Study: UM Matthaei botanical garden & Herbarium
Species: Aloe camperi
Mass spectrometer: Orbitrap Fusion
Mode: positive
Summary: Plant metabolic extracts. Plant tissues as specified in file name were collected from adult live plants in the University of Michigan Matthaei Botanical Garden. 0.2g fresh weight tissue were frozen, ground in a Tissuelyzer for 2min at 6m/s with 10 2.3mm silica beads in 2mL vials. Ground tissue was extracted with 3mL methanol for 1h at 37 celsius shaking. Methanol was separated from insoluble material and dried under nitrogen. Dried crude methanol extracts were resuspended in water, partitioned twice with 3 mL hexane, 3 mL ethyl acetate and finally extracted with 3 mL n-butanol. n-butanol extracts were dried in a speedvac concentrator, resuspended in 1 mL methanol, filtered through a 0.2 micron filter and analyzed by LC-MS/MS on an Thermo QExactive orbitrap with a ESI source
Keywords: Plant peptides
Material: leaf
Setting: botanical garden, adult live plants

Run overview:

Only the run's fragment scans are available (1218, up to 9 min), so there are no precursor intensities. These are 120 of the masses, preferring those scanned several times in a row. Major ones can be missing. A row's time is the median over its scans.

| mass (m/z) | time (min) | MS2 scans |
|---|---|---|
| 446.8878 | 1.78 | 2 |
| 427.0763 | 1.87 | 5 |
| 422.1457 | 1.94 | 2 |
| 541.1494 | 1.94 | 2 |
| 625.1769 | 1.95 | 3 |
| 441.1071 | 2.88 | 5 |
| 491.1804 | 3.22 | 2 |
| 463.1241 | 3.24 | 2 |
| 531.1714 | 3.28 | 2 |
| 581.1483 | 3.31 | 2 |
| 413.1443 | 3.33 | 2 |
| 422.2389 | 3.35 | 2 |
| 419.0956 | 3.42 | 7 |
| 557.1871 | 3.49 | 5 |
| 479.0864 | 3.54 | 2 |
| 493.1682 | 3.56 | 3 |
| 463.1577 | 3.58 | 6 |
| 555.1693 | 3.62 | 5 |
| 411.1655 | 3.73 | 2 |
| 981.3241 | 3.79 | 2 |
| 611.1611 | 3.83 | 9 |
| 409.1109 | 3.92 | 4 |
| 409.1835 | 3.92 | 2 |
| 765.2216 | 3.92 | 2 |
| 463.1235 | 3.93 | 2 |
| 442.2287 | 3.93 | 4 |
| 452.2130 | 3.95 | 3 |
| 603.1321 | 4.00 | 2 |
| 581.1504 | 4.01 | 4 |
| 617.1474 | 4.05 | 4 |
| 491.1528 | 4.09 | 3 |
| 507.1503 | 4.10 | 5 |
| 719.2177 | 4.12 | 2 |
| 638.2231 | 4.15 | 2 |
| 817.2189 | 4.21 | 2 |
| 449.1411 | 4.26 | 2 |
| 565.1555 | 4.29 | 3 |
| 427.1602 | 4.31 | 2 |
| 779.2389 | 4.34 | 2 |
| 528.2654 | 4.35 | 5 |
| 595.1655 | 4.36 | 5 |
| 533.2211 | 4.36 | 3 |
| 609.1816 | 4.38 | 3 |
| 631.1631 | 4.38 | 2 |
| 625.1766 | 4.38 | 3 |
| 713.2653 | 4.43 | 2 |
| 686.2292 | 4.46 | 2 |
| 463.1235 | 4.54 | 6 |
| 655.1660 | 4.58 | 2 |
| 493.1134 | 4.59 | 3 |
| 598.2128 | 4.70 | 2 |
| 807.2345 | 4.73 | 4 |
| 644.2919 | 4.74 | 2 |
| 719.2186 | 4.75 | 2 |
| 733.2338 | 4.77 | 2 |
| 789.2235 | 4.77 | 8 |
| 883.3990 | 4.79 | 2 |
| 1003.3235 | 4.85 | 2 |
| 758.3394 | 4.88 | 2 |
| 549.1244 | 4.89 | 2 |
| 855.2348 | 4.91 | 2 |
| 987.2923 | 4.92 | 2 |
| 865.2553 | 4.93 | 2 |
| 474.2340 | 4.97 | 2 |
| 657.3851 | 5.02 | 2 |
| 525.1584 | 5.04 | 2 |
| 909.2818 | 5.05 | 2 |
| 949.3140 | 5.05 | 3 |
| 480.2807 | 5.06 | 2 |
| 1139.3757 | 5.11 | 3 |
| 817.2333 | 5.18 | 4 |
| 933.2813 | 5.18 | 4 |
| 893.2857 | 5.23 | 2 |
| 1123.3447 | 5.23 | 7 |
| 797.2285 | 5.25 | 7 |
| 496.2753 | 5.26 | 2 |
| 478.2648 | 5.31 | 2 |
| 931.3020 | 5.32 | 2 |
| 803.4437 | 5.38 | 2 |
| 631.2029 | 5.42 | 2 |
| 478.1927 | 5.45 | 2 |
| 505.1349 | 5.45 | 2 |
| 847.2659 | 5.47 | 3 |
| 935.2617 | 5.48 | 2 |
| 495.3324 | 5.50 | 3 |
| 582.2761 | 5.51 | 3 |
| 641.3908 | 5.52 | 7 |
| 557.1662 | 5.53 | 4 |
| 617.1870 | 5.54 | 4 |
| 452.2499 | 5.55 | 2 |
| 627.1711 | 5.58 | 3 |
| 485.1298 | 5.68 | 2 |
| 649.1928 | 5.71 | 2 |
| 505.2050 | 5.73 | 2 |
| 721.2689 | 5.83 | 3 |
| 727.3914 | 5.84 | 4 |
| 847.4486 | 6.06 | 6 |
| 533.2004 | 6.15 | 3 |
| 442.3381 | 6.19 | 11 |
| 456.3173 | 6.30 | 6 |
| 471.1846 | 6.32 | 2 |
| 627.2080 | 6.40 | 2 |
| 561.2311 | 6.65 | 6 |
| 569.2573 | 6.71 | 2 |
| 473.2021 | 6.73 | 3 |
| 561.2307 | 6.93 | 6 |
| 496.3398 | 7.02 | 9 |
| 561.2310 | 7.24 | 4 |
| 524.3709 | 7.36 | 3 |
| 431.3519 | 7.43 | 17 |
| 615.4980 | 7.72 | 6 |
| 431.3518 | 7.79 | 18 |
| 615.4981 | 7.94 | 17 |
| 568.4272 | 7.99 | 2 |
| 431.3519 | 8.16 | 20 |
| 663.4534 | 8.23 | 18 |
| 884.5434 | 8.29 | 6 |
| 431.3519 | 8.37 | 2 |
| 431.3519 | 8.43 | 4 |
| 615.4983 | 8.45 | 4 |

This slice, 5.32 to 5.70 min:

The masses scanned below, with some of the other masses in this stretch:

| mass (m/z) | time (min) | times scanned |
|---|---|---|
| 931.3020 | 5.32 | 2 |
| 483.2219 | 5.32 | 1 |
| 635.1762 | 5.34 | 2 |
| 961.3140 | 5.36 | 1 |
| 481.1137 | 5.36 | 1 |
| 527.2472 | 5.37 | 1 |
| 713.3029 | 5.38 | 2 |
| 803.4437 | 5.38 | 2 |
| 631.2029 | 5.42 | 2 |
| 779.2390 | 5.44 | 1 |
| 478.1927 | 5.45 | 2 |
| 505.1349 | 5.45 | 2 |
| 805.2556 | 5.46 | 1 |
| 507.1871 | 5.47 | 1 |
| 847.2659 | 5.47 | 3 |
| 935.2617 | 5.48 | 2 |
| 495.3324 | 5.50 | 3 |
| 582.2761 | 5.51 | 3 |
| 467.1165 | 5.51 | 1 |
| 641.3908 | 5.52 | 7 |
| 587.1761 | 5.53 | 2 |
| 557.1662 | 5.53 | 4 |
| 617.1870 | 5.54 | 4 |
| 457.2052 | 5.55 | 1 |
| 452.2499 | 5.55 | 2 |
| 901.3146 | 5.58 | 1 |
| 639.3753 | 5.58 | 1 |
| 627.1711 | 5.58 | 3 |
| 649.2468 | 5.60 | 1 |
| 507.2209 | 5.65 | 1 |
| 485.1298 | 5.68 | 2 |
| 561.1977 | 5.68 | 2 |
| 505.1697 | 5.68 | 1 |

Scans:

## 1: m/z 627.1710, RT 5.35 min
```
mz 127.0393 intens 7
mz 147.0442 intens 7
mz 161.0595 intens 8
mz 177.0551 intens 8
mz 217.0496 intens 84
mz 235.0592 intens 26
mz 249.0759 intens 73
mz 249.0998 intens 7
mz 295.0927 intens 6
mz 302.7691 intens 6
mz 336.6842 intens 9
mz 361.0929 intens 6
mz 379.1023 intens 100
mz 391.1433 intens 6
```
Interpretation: Ion formula probably C31H31O14+.
Peaks: 379.1023: C18H19O9+; 361.0929: C18H17O8+; 249.0759: C13H13O5+; 235.0592: C12H11O5+; 217.0496: C12H9O4+; 177.0551: C10H9O3+; 161.0595: C10H9O2+; 147.0442: C9H7O2+; 127.0393: C6H7O3+

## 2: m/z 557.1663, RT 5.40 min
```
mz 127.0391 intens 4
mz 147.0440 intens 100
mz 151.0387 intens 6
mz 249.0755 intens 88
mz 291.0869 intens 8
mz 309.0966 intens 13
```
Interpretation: [M+H]+ of C28H28O12; a weak lead is Aloenin-2'-p-coumaroyl ester, COc1cc(-c2c(C)cc(O)cc2OC2OC(CO)C(O)C(O)C2OC(=O)C=Cc2ccc(O)cc2)oc(=O)c1 or something close to it.
Chance of each structure for C28H28O12 [M+H]+: Aloenin-2'-p-coumaroyl ester, COc1cc(-c2c(C)cc(O)cc2OC2OC(CO)C(O)C(O)C2OC(=O)C=Cc2ccc(O)cc2)oc(=O)c1: 0.36; COc1cc(-c2c(C)cc(O)cc2OC2OC(COC(=O)C=Cc3ccc(O)cc3)C(O)C(O)C2O)oc(=O)c1: 0.18; none of these: 0.46
Peaks: 309.0966: C15H17O7+; 291.0869: C15H15O6+; 249.0755: C13H13O5+; 151.0387: C8H7O3+; 147.0440: C9H7O2+

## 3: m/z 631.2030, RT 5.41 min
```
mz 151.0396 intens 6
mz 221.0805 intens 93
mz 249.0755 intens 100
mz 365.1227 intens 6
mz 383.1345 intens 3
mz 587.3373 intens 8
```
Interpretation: Ion C31H35O14+, likely [M+H]+ of C31H34O14; structure open.
Chance of each structure for C31H34O14 [M+H]+: COc1cc(-c2c(C)cc(O)cc2OC2OC(COC(=O)C=Cc3cc(OC)c(OC)c(OC)c3)C(O)C(O)C2O)oc(=O)c1 (in silico): 0.13; none of these: 0.87
Peaks: 365.1227: C18H21O8+; 249.0755: C13H13O5+; 221.0805: C12H13O4+; 151.0396: C8H7O3+

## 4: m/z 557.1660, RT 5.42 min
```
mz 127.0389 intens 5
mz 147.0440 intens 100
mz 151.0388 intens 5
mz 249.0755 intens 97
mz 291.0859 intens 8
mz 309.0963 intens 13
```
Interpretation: [M+H]+ of C28H28O12; a weak lead is Aloenin-2'-p-coumaroyl ester, COc1cc(-c2c(C)cc(O)cc2OC2OC(CO)C(O)C(O)C2OC(=O)C=Cc2ccc(O)cc2)oc(=O)c1 or something close to it.
Chance of each structure for C28H28O12 [M+H]+: Aloenin-2'-p-coumaroyl ester, COc1cc(-c2c(C)cc(O)cc2OC2OC(CO)C(O)C(O)C2OC(=O)C=Cc2ccc(O)cc2)oc(=O)c1: 0.36; COc1cc(-c2c(C)cc(O)cc2OC2OC(COC(=O)C=Cc3ccc(O)cc3)C(O)C(O)C2O)oc(=O)c1: 0.18; none of these: 0.46
Peaks: 309.0963: C15H17O7+; 291.0859: C15H15O6+; 249.0755: C13H13O5+; 151.0388: C8H7O3+; 147.0440: C9H7O2+; 127.0389: C6H7O3+

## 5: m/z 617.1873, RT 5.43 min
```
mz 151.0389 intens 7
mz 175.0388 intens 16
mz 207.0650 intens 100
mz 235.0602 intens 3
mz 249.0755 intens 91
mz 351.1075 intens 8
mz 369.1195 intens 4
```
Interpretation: Ion C30H33O14+, likely [M+H]+ of C30H32O14; structure open. Class: Cinnamic acids and derivatives.
Chance of each structure for C30H32O14 [M+H]+: COc1cc(-c2c(C)cc(O)cc2OC2OC(COC(=O)C=Cc3cc(OC)c(O)c(OC)c3)C(O)C(O)C2O)oc(=O)c1 (in silico): 0.19; none of these: 0.81
Peaks: 369.1195: C17H21O9+; 351.1075: C17H19O8+; 249.0755: C13H13O5+; 207.0650: C11H11O4+; 175.0388: C10H7O3+; 151.0389: C8H7O3+

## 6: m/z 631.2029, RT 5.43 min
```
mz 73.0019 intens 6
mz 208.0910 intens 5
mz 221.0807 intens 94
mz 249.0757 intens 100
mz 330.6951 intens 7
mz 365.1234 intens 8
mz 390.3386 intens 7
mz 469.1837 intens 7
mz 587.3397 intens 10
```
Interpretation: Ion C31H35O14+, likely [M+H]+ of C31H34O14; structure open.
Chance of each structure for C31H34O14 [M+H]+: COc1cc(-c2c(C)cc(O)cc2OC2OC(COC(=O)C=Cc3cc(OC)c(OC)c(OC)c3)C(O)C(O)C2O)oc(=O)c1 (in silico): 0.13; none of these: 0.87
Peaks: 469.1837: C26H29O8+; 365.1234: C18H21O8+; 249.0757: C13H13O5+; 221.0807: C12H13O4+

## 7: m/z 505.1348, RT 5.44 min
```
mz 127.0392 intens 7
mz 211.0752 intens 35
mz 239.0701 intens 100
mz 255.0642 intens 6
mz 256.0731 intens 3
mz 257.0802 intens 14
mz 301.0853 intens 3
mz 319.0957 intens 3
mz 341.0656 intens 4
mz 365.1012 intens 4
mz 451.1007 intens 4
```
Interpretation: Ion C24H25O12+, likely [M+H]+ of C24H24O12; structure open.
Peaks: 257.0802: C15H13O4+; 255.0642: C15H11O4+; 239.0701: C15H11O3+; 211.0752: C14H11O2+; 127.0392: C6H7O3+

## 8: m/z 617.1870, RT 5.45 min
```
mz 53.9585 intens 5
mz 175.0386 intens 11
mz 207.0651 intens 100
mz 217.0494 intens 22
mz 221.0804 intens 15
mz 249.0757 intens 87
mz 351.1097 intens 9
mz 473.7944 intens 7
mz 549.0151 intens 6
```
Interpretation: Ion C30H33O14+, likely [M+H]+ of C30H32O14; structure open. Class: Cinnamic acids and derivatives.
Chance of each structure for C30H32O14 [M+H]+: COc1cc(-c2c(C)cc(O)cc2OC2OC(COC(=O)C=Cc3cc(OC)c(O)c(OC)c3)C(O)C(O)C2O)oc(=O)c1 (in silico): 0.19; none of these: 0.81
Peaks: 249.0757: C13H13O5+; 221.0804: C12H13O4+; 217.0494: C12H9O4+; 207.0651: C11H11O4+; 175.0386: C10H7O3+

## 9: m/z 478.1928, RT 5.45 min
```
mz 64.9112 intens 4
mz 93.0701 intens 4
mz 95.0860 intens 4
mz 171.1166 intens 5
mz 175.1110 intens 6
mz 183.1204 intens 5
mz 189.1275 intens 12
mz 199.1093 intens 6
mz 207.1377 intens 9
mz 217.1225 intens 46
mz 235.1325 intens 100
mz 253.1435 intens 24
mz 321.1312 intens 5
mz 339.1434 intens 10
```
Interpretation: Ion formula probably C20H32NO12+.
Peaks: 339.1434: C17H23O7+; 253.1435: C14H21O4+; 235.1325: C14H19O3+; 217.1225: C14H17O2+; 207.1377: C13H19O2+; 189.1275: C13H17O+; 175.1110: C12H15O+; 171.1166: C13H15+; 95.0860: C7H11+; 93.0701: C7H9+

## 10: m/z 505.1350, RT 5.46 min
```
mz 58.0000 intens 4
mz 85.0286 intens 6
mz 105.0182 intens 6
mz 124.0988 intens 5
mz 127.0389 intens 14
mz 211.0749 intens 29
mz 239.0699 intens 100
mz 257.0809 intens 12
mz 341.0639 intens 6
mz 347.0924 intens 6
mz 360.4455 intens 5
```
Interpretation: Ion C24H25O12+, likely [M+H]+ of C24H24O12; structure open.
Peaks: 347.0924: C21H15O5+; 257.0809: C15H13O4+; 239.0699: C15H11O3+; 211.0749: C14H11O2+; 127.0389: C6H7O3+; 105.0182: C3H5O4+; 85.0286: C4H5O2+

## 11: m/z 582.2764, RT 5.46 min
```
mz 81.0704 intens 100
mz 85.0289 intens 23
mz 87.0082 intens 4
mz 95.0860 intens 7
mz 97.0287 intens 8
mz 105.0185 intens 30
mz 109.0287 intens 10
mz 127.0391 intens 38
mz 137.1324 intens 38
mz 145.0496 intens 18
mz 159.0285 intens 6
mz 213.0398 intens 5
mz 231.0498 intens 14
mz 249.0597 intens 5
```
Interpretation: Ion C25H44NO14+, likely [M+NH4]+ of C25H40O14; structure open.
Peaks: 249.0597: C9H13O8+; 231.0498: C9H11O7+; 213.0398: C9H9O6+; 159.0285: C6H7O5+; 145.0496: C6H9O4+; 137.1324: C10H17+; 127.0391: C6H7O3+; 109.0287: C6H5O2+; 105.0185: C3H5O4+; 97.0287: C5H5O2+; 95.0860: C7H11+; 85.0289: C4H5O2+; 81.0704: C6H9+

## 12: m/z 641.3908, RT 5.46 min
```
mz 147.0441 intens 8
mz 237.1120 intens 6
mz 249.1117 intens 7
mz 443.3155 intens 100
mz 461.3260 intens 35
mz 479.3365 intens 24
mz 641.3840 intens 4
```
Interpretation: Mass differences fit C6H10O5 to 479.3365, C6H12O6 to 461.3260. Tentative formulas, best first: C34H57O11+, score 0.56. If right, neutral C34H56O11, [M+H]+. If C34H57O11+: assigned product ions: 479.3365 C28H47O6+, 461.3260 C28H45O5+, 443.3155 C28H43O4+, 249.1117 C14H17O4+, 237.1120 C13H17O4+, 147.0441 C9H7O2+.

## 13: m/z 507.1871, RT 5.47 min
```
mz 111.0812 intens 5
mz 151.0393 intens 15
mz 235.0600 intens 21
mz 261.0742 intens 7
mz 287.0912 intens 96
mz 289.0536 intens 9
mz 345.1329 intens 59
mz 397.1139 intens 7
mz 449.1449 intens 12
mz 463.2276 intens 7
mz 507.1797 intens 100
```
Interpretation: Mass differences fit C6H10O5 to 345.1329. Tentative formulas, best first: C26H35O6S2+, score 0.53. If right, neutral C26H34O6S2, [M+H]+. If C26H35O6S2+: assigned product ions: 449.1449 C23H29O5S2+, 397.1139 C19H25O5S2+, 289.0536 C15H13O4S+, 261.0742 C18H13S+, 151.0393 C8H7O3+, 111.0812 C7H11O+.

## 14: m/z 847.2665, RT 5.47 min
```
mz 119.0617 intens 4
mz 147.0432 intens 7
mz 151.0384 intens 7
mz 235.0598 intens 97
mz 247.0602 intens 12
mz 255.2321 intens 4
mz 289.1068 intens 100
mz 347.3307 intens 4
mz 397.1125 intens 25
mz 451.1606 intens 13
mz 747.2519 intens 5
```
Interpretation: Ion formula probably C38H48NaO20+. Another ion of the same compound would help confirm this.
Peaks: 747.2519: C36H43O17+; 451.1606: C22H27O10+; 289.1068: C16H17O5+; 255.2321: C16H31O2+; 247.0602: C13H11O5+; 235.0598: C12H11O5+; 151.0384: C8H7O3+; 147.0432: C9H7O2+

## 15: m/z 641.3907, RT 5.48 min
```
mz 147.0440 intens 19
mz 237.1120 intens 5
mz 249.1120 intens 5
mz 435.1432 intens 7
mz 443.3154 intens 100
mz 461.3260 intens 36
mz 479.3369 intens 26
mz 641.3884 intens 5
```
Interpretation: Mass differences fit C6H10O5 to 479.3369, C6H12O6 to 461.3260. Tentative formulas, best first: C34H57O11+, score 0.55. If right, neutral C34H56O11, [M+H]+. If C34H57O11+: peaks explained: 479.3369 C28H47O6+, 461.3260 C28H45O5+, 443.3154 C28H43O4+, 249.1120 C14H17O4+, 237.1120 C13H17O4+, 147.0440 C9H7O2+.

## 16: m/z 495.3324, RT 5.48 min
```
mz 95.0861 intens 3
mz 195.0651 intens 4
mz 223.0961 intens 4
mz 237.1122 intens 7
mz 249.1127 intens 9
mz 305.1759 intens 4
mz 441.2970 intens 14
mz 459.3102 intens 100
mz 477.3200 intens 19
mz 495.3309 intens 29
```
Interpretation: Composition C28H47O7+; not identified further.
Peaks: 495.3309: C28H47O7+ (precursor); 477.3200: C28H45O6+ loss of H2O; 459.3102: C28H43O5+ loss of 2 H2O; 305.1759: C18H25O4+; 249.1127: C14H17O4+; 237.1122: C13H17O4+; 223.0961: C12H15O4+

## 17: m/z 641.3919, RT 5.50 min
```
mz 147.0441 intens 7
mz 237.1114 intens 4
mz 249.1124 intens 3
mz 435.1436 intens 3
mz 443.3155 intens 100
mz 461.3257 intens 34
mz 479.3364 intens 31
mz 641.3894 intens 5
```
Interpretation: Tentative formulas, best first: C34H57O11+, score 0.17.

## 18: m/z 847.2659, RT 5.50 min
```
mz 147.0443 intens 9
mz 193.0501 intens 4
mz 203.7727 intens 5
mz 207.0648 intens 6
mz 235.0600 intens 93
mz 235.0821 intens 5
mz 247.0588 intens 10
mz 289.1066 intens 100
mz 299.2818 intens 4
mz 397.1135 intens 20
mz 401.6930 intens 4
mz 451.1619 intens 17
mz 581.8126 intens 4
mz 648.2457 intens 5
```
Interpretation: Ion formula probably C38H48NaO20+. Another ion of the same compound would help confirm this.
Peaks: 451.1619: C22H27O10+; 397.1135: C18H21O10+; 289.1066: C16H17O5+; 247.0588: C11H12NaO5+; 235.0821: C9H15O7+; 235.0600: C12H11O5+; 207.0648: C11H11O4+; 193.0501: C10H9O4+; 147.0443: C9H7O2+

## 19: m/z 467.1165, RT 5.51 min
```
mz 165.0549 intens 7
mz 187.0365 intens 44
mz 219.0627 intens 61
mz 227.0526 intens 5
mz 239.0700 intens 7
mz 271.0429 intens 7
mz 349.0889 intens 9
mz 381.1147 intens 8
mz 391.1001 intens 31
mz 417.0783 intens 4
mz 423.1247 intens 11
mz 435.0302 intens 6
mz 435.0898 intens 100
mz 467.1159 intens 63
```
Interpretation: Ion formula probably C19H24NaO12+.
Peaks: 467.1159: C19H24NaO12+ (precursor); 435.0898: C18H20NaO11+ loss of CH4O; 423.1247: C18H24NaO10+ loss of CO2; 391.1001: C17H20NaO9+ loss of C2H4O3; 381.1147: C16H22NaO9+ loss of C3H2O3; 349.0889: C15H18NaO8+; 271.0429: C9H12NaO8+; 239.0700: C15H11O3+; 227.0526: C8H12NaO6+; 219.0627: C10H12NaO4+; 187.0365: C9H8NaO3+; 165.0549: C9H9O3+

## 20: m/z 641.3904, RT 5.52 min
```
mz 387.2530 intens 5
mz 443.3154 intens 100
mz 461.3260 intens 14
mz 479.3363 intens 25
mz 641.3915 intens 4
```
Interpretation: Mass differences fit C6H10O5 to 479.3363, C6H12O6 to 461.3260. Tentative formulas, best first: C34H57O11+, score 0.73. If right, neutral C34H56O11, [M+H]+. If C34H57O11+: peaks explained: 479.3363 C28H47O6+, 461.3260 C28H45O5+, 443.3154 C28H43O4+, 387.2530 C24H35O4+.

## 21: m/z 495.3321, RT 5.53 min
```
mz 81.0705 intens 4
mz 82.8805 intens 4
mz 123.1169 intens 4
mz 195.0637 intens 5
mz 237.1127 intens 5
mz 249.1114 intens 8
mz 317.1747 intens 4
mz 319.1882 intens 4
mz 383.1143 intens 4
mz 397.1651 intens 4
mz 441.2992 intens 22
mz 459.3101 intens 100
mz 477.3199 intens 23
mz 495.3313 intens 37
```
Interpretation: Ion C28H47O7+, likely [M+H]+ of C28H46O7; structure open.
Peaks: 495.3313: C28H47O7+ (precursor); 477.3199: C28H45O6+ loss of H2O; 459.3101: C28H43O5+ loss of 2 H2O; 441.2992: C28H41O4+ loss of 3 H2O; 249.1114: C14H17O4+; 237.1127: C13H17O4+; 81.0705: C6H9+

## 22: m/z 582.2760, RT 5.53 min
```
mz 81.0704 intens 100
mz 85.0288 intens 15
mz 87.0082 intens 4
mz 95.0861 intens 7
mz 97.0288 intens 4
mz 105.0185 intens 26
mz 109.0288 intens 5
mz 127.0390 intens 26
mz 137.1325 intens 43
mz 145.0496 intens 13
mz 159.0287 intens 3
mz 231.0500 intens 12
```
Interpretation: Ion C25H44NO14+, likely [M+NH4]+ of C25H40O14; structure open.
Peaks: 231.0500: C9H11O7+; 145.0496: C6H9O4+; 137.1325: C10H17+; 127.0390: C6H7O3+; 109.0288: C6H5O2+; 105.0185: C3H5O4+; 97.0288: C5H5O2+; 95.0861: C7H11+; 87.0082: C3H3O3+; 85.0288: C4H5O2+; 81.0704: C6H9+

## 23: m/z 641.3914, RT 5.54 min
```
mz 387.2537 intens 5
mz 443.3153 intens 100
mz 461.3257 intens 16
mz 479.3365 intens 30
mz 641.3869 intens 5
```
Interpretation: Tentative formulas, best first: C34H57O11+, score 0.34.

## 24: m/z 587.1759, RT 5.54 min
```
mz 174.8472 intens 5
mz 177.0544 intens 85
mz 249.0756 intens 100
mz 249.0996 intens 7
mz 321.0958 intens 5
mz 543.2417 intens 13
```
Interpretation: Ion C29H31O13+, likely [M+H]+ of C29H30O13; structure open. Class: Cinnamic acids and derivatives.
Chance of each structure for C29H30O13 [M+H]+: COc1cc(-c2c(C)cc(O)cc2OC2OC(COC(=O)C=Cc3ccc(O)c(OC)c3)C(O)C(O)C2O)oc(=O)c1: 0.20; COc1cc(-c2c(C)cc(O)cc2OC2OC(CO)C(O)C(O)C2OC(=O)C=Cc2ccc(O)c(OC)c2)oc(=O)c1 (in silico): 0.12; none of these: 0.68
Peaks: 321.0958: C16H17O7+; 249.0756: C13H13O5+; 177.0544: C10H9O3+

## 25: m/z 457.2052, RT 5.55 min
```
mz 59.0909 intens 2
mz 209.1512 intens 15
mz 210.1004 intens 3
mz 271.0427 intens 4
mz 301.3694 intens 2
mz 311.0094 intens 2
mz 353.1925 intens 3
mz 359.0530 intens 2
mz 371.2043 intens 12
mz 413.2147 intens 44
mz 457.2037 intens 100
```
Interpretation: Mass differences fit CO2 to 413.2147, C3H2O3 to 371.2043. Tentative formulas, best first: C20H34NaO10+, score 0.13.

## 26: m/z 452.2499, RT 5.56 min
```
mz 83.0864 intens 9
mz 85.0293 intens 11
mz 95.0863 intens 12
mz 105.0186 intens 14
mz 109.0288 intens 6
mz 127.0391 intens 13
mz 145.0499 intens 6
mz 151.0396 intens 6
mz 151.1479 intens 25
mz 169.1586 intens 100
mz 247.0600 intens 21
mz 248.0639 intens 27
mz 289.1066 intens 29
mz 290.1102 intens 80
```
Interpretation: Ion C20H38NO10+, likely [M+NH4]+ of C20H34O10; structure open.
Peaks: 247.0600: C13H11O5+; 169.1586: C11H21O+; 151.1479: C11H19+; 151.0396: C8H7O3+; 145.0499: C6H9O4+; 127.0391: C6H7O3+; 109.0288: C6H5O2+; 105.0186: C3H5O4+; 95.0863: C7H11+; 85.0293: C4H5O2+; 83.0864: C6H11+

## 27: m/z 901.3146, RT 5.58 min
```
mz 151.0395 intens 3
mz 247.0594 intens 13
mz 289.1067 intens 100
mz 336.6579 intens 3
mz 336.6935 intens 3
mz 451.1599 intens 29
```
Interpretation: Ion formula probably C44H53O20+. Another ion of the same compound would help confirm this.
Peaks: 451.1599: C22H27O10+; 289.1067: C16H17O5+; 247.0594: C13H11O5+

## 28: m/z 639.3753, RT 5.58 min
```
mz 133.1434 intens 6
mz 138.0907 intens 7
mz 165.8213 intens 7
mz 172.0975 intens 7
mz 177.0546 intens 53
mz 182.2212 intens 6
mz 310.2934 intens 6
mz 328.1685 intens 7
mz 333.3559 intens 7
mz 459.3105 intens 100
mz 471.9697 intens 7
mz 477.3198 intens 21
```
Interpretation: Mass differences fit C6H12O6 to 459.3105. Fragments with one fitting formula: 172.0975 C8H14NO3+.

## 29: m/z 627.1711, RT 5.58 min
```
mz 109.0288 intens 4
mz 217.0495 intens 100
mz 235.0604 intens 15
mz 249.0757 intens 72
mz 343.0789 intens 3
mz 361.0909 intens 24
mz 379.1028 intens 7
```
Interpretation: Ion formula probably C31H31O14+.
Peaks: 379.1028: C18H19O9+; 361.0909: C18H17O8+; 249.0757: C13H13O5+; 235.0604: C12H11O5+; 217.0495: C12H9O4+

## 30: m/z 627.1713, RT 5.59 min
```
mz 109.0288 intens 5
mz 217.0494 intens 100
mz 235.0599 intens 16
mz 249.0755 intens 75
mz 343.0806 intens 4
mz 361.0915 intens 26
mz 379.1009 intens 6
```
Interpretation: Ion formula probably C31H31O14+.
Peaks: 379.1009: C18H19O9+; 361.0915: C18H17O8+; 343.0806: C18H15O7+; 249.0755: C13H13O5+; 235.0599: C12H11O5+; 217.0494: C12H9O4+; 109.0288: C6H5O2+

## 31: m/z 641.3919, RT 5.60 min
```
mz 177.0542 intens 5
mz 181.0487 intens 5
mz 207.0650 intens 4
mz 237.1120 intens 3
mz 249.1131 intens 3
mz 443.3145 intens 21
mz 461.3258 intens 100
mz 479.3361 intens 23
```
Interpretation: Tentative formulas, best first: C34H57O11+, score 0.17.

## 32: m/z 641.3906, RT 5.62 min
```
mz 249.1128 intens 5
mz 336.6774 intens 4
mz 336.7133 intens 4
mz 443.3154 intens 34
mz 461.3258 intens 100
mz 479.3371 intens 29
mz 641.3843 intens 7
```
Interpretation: Mass differences fit C6H10O5 to 479.3371, C6H12O6 to 461.3258. Tentative formulas, best first: C34H57O11+, score 0.64. If right, neutral C34H56O11, [M+H]+. If C34H57O11+: fragments: 479.3371 C28H47O6+, 461.3258 C28H45O5+, 443.3154 C28H43O4+, 249.1128 C14H17O4+.

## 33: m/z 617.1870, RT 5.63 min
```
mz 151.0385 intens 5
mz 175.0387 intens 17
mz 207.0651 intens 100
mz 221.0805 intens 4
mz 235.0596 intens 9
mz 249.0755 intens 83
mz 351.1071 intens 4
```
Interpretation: Ion C30H33O14+, likely [M+H]+ of C30H32O14; structure open. Class: Cinnamic acids and derivatives.
Chance of each structure for C30H32O14 [M+H]+: COc1cc(-c2c(C)cc(O)cc2OC2OC(COC(=O)C=Cc3cc(OC)c(O)c(OC)c3)C(O)C(O)C2O)oc(=O)c1 (in silico): 0.19; none of these: 0.81
Peaks: 249.0755: C13H13O5+; 235.0596: C12H11O5+; 221.0805: C12H13O4+; 207.0651: C11H11O4+; 175.0387: C10H7O3+; 151.0385: C8H7O3+

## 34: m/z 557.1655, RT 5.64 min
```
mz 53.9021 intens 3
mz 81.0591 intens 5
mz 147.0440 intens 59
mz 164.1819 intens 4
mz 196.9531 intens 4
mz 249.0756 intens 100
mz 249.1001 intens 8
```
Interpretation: [M+H]+ of C28H28O12; a weak lead is Aloenin-2'-p-coumaroyl ester, COc1cc(-c2c(C)cc(O)cc2OC2OC(CO)C(O)C(O)C2OC(=O)C=Cc2ccc(O)cc2)oc(=O)c1 or something close to it.
Peaks: 249.0756: C13H13O5+; 147.0440: C9H7O2+

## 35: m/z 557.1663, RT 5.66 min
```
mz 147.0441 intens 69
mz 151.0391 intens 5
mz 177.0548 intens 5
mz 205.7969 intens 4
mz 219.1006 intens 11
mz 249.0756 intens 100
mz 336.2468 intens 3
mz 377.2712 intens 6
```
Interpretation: [M+H]+ of C28H28O12; a weak lead is Aloenin-2'-p-coumaroyl ester, COc1cc(-c2c(C)cc(O)cc2OC2OC(CO)C(O)C(O)C2OC(=O)C=Cc2ccc(O)cc2)oc(=O)c1 or something close to it.
Chance of each structure for C28H28O12 [M+H]+: Aloenin-2'-p-coumaroyl ester, COc1cc(-c2c(C)cc(O)cc2OC2OC(CO)C(O)C(O)C2OC(=O)C=Cc2ccc(O)cc2)oc(=O)c1: 0.36; COc1cc(-c2c(C)cc(O)cc2OC2OC(COC(=O)C=Cc3ccc(O)cc3)C(O)C(O)C2O)oc(=O)c1: 0.18; none of these: 0.46
Peaks: 249.0756: C13H13O5+; 177.0548: C10H9O3+; 151.0391: C8H7O3+; 147.0441: C9H7O2+

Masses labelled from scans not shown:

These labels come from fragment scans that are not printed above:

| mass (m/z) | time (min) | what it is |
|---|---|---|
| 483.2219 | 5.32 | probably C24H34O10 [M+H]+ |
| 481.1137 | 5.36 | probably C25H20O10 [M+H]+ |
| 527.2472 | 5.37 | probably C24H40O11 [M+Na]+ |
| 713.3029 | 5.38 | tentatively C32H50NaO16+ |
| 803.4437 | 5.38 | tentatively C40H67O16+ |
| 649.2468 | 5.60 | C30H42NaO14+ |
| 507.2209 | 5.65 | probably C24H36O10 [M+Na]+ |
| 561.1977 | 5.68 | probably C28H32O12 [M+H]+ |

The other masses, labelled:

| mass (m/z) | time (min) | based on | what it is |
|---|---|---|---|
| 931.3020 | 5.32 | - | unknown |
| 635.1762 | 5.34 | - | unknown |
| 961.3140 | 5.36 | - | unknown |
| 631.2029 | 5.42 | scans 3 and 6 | probably C31H34O14 [M+H]+ |
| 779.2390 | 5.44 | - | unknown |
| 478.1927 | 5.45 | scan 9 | tentatively C20H32NO12+ |
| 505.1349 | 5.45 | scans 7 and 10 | probably C24H24O12 [M+H]+ |
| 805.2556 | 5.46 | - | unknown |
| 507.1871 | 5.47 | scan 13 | unknown |
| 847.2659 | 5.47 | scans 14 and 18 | tentatively C38H48NaO20+ |
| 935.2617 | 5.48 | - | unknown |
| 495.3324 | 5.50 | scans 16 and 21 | probably C28H46O7 [M+H]+ |
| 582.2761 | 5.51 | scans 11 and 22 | probably C25H40O14 [M+NH4]+ |
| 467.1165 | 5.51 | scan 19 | tentatively C19H24NaO12+ |
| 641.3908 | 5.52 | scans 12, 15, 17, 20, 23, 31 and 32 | unknown |
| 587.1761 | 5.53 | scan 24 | probably C29H30O13 [M+H]+ |
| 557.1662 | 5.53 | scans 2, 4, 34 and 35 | tentatively Aloenin-2'-p-coumaroyl ester or an isomer, C28H28O12 [M+H]+ |
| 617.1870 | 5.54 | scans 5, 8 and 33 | probably C30H32O14 [M+H]+ |
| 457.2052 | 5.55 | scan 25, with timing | probably [M+Na]+ of the molecule that gives 452.2499 (C20H34O10) |
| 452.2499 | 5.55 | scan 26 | probably C20H34O10 [M+NH4]+ |
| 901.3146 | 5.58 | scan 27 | tentatively C44H53O20+ |
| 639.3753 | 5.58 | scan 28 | unknown |
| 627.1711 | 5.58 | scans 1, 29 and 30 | tentatively C31H31O14+ |
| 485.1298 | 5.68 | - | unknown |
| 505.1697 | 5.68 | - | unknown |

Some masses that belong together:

- At 5.55 min, 2 masses probably come from one molecule, C20H34O10: 452.2499 [M+NH4]+ and 457.2052 [M+Na]+.